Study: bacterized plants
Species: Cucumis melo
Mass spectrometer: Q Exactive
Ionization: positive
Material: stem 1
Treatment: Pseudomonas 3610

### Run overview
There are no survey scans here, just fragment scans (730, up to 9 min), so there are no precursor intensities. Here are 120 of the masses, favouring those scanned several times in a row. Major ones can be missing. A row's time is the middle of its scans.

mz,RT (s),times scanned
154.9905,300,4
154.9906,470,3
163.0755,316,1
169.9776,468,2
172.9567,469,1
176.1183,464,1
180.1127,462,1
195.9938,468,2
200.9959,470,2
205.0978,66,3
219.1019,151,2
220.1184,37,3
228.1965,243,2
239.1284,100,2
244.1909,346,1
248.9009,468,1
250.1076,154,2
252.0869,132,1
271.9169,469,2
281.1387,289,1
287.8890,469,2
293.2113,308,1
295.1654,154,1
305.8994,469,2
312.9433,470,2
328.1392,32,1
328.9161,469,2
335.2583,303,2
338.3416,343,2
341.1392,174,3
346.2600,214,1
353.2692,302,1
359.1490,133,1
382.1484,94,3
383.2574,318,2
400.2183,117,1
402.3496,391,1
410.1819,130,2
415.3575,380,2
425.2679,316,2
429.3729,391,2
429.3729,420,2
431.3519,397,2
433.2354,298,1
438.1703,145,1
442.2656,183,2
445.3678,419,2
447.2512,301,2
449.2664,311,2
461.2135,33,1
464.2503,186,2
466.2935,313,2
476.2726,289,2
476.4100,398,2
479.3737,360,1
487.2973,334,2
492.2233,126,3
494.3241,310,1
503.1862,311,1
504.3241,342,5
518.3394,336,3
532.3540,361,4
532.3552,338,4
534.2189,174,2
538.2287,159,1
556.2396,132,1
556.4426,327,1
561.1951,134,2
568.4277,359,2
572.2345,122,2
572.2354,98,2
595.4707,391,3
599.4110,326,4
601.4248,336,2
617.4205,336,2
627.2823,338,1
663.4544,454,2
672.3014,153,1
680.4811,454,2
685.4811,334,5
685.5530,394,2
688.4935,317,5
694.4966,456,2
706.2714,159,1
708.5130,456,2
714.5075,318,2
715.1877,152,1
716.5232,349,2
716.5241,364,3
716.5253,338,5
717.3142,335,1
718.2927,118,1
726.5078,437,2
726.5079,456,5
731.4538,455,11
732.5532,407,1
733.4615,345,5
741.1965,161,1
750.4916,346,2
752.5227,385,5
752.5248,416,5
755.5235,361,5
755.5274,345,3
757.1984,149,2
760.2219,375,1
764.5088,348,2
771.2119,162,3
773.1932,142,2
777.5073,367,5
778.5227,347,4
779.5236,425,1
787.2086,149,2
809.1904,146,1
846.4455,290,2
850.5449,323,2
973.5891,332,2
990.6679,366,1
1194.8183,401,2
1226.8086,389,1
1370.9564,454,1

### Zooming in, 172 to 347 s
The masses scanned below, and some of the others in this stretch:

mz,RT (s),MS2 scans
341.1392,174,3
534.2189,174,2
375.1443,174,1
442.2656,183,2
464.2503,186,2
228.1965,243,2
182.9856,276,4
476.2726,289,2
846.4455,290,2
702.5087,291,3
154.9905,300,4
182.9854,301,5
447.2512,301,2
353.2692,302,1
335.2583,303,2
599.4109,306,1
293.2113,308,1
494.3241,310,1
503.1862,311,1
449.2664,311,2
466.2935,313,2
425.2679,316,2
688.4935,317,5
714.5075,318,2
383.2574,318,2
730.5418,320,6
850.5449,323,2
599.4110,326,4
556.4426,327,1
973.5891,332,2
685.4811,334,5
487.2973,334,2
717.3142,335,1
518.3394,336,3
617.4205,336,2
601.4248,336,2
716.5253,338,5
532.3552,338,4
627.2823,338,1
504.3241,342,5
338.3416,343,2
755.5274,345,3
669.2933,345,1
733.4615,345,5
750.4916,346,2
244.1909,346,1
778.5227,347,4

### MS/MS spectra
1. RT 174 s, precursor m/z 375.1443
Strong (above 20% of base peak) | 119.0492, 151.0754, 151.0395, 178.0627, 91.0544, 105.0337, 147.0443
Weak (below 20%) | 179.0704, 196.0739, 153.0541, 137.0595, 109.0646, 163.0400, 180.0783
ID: Ion C20H23O7+, likely [M+H]+ of C20H22O7; structure open. Estimated probability 0.86.
Annotated peaks: 196.0739 C10H12O4+•; 179.0704 C10H11O3+; 178.0627 C10H10O3+•; 163.0400 C9H7O3+; 153.0541 C8H9O3+; 151.0754 C9H11O2+; 151.0395 C8H7O3+; 147.0443 C9H7O2+; 137.0595 C8H9O2+; 119.0492 C8H7O+; 109.0646 C7H9O+; 105.0337 C7H5O+; 91.0544 C7H7+

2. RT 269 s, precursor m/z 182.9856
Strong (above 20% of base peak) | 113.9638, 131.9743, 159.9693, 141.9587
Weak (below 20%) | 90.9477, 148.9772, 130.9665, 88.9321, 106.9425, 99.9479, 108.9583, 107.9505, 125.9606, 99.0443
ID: Reads as inorganic or metal-containing ion. Estimated probability 0.80.

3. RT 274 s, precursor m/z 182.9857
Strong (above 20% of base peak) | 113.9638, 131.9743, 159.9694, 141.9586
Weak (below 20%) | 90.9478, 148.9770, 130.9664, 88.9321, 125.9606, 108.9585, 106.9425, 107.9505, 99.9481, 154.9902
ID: Reads as inorganic or metal-containing ion. Estimated probability 0.80.

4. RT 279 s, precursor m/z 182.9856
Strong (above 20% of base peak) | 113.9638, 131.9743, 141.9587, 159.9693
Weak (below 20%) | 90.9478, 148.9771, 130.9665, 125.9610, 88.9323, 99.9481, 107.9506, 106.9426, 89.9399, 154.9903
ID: Reads as inorganic or metal-containing ion. Estimated probability 0.80.

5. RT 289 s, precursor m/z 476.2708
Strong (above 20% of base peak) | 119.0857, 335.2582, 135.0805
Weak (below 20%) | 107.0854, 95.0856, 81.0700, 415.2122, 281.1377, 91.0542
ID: Small ions: 135.0805 C9H11O+, 119.0857 C9H11+, 107.0854 C8H11+, 95.0856 C7H11+, 81.0700 C6H9+.

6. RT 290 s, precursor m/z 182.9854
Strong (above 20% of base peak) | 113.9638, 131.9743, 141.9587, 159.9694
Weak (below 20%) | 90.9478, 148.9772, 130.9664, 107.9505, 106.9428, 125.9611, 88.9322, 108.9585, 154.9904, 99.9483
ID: Reads as inorganic or metal-containing ion. Estimated probability 0.80.

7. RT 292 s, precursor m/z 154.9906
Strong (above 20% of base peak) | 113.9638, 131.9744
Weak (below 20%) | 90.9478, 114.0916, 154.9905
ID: Reads as inorganic or metal-containing ion. Estimated probability 0.80.

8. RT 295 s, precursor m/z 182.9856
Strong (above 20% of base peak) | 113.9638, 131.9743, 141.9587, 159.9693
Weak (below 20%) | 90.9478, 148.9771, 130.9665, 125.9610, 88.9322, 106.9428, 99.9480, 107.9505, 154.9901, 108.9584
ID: Reads as inorganic or metal-containing ion. Estimated probability 0.80.

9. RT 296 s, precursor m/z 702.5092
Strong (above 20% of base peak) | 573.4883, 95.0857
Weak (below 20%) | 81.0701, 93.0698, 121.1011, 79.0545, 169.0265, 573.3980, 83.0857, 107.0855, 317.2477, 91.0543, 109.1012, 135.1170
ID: Tentatively CCC=CCC=CCC=CCCCCCCCC(=O)OC(COC(=O)CCCCCCCCCCCCCCC)COP(=O)(O)OC or a related isomer (C38H69O8P, [M+NH4]+). Estimated probability 0.61. Likely class: Glycerophospholipids.
Annotated peaks: 573.4883 C37H65O4+; 169.0265 C4H10O5P+; 121.1011 C9H13+; 95.0857 C7H11+; 93.0698 C7H9+; 81.0701 C6H9+; 79.0545 C6H7+

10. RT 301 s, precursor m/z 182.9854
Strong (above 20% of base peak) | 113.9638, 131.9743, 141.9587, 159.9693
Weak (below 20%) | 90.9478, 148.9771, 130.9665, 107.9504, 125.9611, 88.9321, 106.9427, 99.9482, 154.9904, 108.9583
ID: Reads as inorganic or metal-containing ion. Estimated probability 0.80.

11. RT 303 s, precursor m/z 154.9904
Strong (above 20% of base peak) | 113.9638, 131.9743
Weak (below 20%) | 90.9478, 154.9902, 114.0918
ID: Reads as inorganic or metal-containing ion. Estimated probability 0.80.

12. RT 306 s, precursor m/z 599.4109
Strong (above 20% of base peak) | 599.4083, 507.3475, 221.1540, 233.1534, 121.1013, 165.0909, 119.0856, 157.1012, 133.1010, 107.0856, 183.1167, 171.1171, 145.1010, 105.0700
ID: Tentative composition C40H55O4+. Estimated probability 0.79.
Annotated peaks: 599.4083 C40H55O4+ precursor; 507.3475 C33H47O4+; 233.1534 C15H21O2+; 221.1540 C14H21O2+; 183.1167 C14H15+; 171.1171 C13H15+; 165.0909 C10H13O2+; 157.1012 C12H13+; 145.1010 C11H13+; 133.1010 C10H13+; 121.1013 C9H13+; 119.0856 C9H11+; 107.0856 C8H11+; 105.0700 C8H9+

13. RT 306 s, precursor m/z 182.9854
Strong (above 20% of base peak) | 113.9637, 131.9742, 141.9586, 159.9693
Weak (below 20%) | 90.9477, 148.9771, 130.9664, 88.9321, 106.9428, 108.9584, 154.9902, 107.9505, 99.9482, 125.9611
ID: Reads as inorganic or metal-containing ion. Estimated probability 0.80.

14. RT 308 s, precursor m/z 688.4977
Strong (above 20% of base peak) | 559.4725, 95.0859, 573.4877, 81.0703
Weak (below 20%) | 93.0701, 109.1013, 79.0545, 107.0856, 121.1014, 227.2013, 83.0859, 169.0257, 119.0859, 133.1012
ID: Small ions: 121.1014 C9H13+, 109.1013 C8H13+, 107.0856 C8H11+, 95.0859 C7H11+, 93.0701 C7H9+, 83.0859 C6H11+, 81.0703 C6H9+, 79.0545 C6H7+.

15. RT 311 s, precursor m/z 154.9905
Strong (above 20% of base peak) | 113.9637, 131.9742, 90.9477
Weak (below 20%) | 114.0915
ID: Reads as inorganic or metal-containing ion. Estimated probability 0.80.

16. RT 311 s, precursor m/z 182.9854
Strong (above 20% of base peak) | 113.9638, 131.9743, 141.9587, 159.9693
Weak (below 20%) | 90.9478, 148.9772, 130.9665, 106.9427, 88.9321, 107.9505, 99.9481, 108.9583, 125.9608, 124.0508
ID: Reads as inorganic or metal-containing ion. Estimated probability 0.80.

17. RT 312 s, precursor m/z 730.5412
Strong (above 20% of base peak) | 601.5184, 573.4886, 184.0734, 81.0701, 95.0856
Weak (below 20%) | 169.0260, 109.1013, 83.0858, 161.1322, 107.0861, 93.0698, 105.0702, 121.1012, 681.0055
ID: Ion C40H77NO8P+, likely [M+H]+ of C40H76NO8P; structure open. Estimated probability 0.88. Likely class: Glycerophospholipids.
Ranked candidates for C40H73O8P [M+NH4]+: CCC=CCC=CCC=CCCCCCCCC(=O)OC(COC(=O)CCCCCCCCCCCCCCCCC)COP(=O)(O)OC: 19%; other: 81%
Annotated peaks: 601.5184 C39H69O4+; 573.4886 C37H65O4+; 184.0734 C5H15NO4P+; 169.0260 C4H10O5P+; 161.1322 C12H17+; 121.1012 C9H13+; 109.1013 C8H13+; 107.0861 C8H11+; 105.0702 C8H9+; 95.0856 C7H11+; 93.0698 C7H9+; 83.0858 C6H11+; 81.0701 C6H9+

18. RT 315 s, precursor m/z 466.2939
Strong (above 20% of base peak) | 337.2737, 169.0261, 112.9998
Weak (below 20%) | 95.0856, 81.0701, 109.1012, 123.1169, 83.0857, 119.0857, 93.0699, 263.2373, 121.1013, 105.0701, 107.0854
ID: Tentatively CCCCCC=CCC=CCCCCCCCC(=O)OCC(O)COP(=O)(O)OC or a related isomer (C22H41O7P, [M+NH4]+). Estimated probability 0.52. Likely class: Glycerophospholipids.
Annotated peaks: 337.2737 C21H37O3+; 169.0261 C4H10O5P+; 123.1169 C9H15+; 119.0857 C9H11+; 112.9998 CH6O4P+; 109.1012 C8H13+; 95.0856 C7H11+; 93.0699 C7H9+; 83.0857 C6H11+; 81.0701 C6H9+

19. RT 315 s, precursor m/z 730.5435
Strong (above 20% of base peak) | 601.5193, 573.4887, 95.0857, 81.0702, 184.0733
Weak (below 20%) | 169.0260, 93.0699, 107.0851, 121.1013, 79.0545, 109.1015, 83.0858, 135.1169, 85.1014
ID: Tentative composition C40H77NO8P+. Estimated probability 0.55.
Annotated peaks: 601.5193 C39H69O4+; 573.4887 C37H65O4+; 184.0733 C5H15NO4P+; 169.0260 C4H10O5P+; 135.1169 C10H15+; 121.1013 C9H13+; 109.1015 C8H13+; 107.0851 C8H11+; 95.0857 C7H11+; 93.0699 C7H9+; 85.1014 C6H13+; 83.0858 C6H11+; 81.0702 C6H9+; 79.0545 C6H7+

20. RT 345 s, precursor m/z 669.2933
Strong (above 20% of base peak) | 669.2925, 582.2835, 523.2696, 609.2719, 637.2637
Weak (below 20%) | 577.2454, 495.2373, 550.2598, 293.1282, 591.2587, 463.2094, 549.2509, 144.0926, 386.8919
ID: Ion C37H41N4O8+, likely [M+H]+ of C37H40N4O8; structure open. Estimated probability 0.97. Likely class: Tetrapyrroles and derivatives.
Ranked candidates for C37H40N4O8 [M+H]+: CCc1c(C)c2cc3[nH]c(cc4nc(c(C(=O)C(=O)OC)c5nc(cc1[nH]2)C(C)=C5C(=O)OC)C(CCC(=O)OC)C4C)c(C)c3C(C)=O (in silico): 11%; other: 89%
Annotated peaks: 669.2925 C37H41N4O8+ precursor; 637.2637 C36H37N4O7+; 609.2719 C35H37N4O6+; 591.2587 C35H35N4O5+; 577.2454 C34H33N4O5+; 550.2598 C35H36NO5+; 463.2094 C23H31N2O8+; 293.1282 C18H17N2O2+

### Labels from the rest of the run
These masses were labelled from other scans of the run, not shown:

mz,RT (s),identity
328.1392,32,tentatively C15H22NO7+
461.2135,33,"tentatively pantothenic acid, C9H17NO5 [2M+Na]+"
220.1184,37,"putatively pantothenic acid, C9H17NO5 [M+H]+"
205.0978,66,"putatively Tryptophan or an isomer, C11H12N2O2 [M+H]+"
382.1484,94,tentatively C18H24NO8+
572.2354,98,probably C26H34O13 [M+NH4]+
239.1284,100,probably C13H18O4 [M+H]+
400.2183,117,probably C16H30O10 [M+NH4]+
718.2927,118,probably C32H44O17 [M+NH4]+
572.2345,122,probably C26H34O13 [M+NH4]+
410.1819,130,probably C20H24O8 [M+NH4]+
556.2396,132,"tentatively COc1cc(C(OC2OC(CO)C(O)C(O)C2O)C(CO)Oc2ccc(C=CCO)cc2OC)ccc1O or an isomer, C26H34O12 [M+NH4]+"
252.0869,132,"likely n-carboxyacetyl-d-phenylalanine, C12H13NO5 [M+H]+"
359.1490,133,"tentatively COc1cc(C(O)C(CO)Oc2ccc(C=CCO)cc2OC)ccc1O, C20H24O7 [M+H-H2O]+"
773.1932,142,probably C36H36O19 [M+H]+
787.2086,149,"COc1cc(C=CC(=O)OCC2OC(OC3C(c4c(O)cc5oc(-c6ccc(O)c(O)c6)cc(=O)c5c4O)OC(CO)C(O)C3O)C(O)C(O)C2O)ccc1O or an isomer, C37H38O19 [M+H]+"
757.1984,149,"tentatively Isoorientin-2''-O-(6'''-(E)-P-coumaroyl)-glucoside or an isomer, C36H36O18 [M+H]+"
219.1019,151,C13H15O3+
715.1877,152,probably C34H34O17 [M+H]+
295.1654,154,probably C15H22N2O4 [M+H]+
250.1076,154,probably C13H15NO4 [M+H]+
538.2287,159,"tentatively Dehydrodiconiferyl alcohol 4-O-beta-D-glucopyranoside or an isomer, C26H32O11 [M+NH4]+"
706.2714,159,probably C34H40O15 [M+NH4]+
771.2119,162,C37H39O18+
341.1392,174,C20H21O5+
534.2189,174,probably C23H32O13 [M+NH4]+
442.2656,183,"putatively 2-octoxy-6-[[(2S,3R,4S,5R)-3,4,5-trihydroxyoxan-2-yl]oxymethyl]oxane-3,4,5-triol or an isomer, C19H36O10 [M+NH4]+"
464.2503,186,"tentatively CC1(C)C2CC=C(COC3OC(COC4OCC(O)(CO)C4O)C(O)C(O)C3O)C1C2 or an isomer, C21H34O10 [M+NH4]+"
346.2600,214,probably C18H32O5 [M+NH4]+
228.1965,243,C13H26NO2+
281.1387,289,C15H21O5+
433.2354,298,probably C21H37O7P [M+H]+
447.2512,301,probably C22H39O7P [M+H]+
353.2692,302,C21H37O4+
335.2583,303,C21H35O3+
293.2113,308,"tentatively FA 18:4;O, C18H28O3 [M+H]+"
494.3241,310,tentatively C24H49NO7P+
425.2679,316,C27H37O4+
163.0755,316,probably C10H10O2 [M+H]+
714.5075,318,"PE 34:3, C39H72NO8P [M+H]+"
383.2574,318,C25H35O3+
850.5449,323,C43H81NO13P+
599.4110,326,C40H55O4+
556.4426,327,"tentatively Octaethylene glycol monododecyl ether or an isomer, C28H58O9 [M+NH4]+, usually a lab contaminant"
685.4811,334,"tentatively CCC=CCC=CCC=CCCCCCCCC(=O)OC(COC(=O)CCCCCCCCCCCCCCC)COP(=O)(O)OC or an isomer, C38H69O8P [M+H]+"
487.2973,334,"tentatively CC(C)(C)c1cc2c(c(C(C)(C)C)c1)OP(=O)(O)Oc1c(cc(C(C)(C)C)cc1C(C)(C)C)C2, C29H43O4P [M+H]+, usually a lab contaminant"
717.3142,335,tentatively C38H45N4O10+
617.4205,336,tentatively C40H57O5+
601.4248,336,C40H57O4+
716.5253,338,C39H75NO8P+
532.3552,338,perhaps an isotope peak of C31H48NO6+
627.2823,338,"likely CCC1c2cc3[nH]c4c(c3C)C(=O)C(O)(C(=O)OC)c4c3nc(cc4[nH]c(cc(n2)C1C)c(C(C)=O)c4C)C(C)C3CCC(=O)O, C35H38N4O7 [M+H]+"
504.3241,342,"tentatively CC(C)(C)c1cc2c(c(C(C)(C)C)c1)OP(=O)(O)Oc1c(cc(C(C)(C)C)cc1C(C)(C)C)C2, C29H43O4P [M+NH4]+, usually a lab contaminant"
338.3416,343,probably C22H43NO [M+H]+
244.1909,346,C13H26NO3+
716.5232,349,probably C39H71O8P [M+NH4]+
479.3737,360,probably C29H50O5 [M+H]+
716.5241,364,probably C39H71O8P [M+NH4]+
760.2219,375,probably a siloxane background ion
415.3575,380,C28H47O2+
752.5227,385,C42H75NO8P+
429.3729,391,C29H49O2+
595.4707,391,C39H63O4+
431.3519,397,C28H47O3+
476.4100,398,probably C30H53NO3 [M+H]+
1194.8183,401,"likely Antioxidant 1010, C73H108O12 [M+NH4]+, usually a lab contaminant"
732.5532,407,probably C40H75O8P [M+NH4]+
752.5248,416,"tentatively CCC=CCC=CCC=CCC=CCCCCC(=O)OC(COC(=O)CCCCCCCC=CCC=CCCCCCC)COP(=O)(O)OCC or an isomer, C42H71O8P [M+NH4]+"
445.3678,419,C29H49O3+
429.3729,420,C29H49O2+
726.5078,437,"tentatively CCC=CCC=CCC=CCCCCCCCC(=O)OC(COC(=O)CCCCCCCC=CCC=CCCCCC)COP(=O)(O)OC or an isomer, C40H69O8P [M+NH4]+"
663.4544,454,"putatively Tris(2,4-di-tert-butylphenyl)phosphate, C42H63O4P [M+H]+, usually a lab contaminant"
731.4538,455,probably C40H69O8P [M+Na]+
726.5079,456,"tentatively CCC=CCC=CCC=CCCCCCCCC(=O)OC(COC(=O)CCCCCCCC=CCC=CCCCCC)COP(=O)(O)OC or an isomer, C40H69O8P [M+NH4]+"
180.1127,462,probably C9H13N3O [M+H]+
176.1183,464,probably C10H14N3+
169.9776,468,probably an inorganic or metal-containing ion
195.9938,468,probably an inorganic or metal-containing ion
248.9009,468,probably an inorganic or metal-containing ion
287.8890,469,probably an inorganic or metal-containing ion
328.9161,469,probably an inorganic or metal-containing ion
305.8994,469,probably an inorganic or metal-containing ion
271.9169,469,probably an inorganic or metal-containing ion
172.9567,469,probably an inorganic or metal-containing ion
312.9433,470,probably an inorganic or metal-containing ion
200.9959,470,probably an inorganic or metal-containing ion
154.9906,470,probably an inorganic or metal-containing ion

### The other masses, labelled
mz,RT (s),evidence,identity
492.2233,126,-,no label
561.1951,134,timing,probably [M+Na]+ of the molecule that gives 556.2396 (C26H34O12)
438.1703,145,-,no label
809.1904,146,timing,probably [M+Na]+ of the molecule that gives 787.2086 (C37H38O19)
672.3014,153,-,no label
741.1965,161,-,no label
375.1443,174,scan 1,probably C20H22O7 [M+H]+
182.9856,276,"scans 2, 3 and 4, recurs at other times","probably an inorganic or metal-containing ion (perhaps background, or a peak's tail)"
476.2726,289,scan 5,no label
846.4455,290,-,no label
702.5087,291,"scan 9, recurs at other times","tentatively CCC=CCC=CCC=CCCCCCCCC(=O)OC(COC(=O)CCCCCCCCCCCCCCC)COP(=O)(O)OC or an isomer, C38H69O8P [M+NH4]+ (perhaps background, or a peak's tail)"
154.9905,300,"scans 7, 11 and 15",probably an inorganic or metal-containing ion
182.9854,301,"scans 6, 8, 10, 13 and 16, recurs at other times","probably an inorganic or metal-containing ion (perhaps background, or a peak's tail)"
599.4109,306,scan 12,tentatively C40H55O4+
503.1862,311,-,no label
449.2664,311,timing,probably [M+H]+ of the molecule that gives 466.2935 (tentatively CCCCCC=CCC=CCCCCCCCC(=O)OCC(O)COP(=O)(O)OC or an isomer)
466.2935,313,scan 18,"tentatively CCCCCC=CCC=CCCCCCCCC(=O)OCC(O)COP(=O)(O)OC or an isomer, C22H41O7P [M+NH4]+"
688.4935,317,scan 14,no label
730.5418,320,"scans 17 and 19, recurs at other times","probably C40H76NO8P [M+H]+ (perhaps background, or a peak's tail)"
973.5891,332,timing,"probably [2M+H]+ of the molecule that gives 487.2973 (C29H43O4P), usually a lab contaminant"
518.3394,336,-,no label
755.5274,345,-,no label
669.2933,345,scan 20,probably C37H40N4O8 [M+H]+
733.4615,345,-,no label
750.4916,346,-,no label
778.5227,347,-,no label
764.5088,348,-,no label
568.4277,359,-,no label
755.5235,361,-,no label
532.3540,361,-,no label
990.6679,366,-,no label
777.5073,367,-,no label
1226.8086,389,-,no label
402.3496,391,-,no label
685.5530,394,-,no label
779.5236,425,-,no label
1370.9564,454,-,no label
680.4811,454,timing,"probably [M+NH4]+ of the molecule that gives 663.4544 (putatively Tris(2,4-di-tert-butylphenyl)phosphate), usually a lab contaminant"
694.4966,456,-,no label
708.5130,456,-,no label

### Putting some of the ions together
- At 132 s, 2 masses probably come from one molecule, tentatively COc1cc(C(OC2OC(CO)C(O)C(O)C2O)C(CO)Oc2ccc(C=CCO)cc2OC)ccc1O or an isomer (C26H34O12): 556.2396 [M+NH4]+ and 561.1951 [M+Na]+.
- At 149 s, 2 masses probably come from one molecule, COc1cc(C=CC(=O)OCC2OC(OC3C(c4c(O)cc5oc(-c6ccc(O)c(O)c6)cc(=O)c5c4O)OC(CO)C(O)C3O)C(O)C(O)C2O)ccc1O or an isomer (C37H38O19): 787.2086 [M+H]+ and 809.1904 [M+Na]+.
- At 313 s, 2 masses probably come from one molecule, tentatively CCCCCC=CCC=CCCCCCCCC(=O)OCC(O)COP(=O)(O)OC or an isomer (C22H41O7P): 466.2935 [M+NH4]+ and 449.2664 [M+H]+.
- At 334 s, 2 masses probably come from one molecule, tentatively CC(C)(C)c1cc2c(c(C(C)(C)C)c1)OP(=O)(O)Oc1c(cc(C(C)(C)C)cc1C(C)(C)C)C2 (C29H43O4P), usually a lab contaminant: 487.2973 [M+H]+ and 973.5891 [2M+H]+.
- At 454 s, 2 masses probably come from one molecule, putatively Tris(2,4-di-tert-butylphenyl)phosphate (C42H63O4P), usually a lab contaminant: 663.4544 [M+H]+ and 680.4811 [M+NH4]+.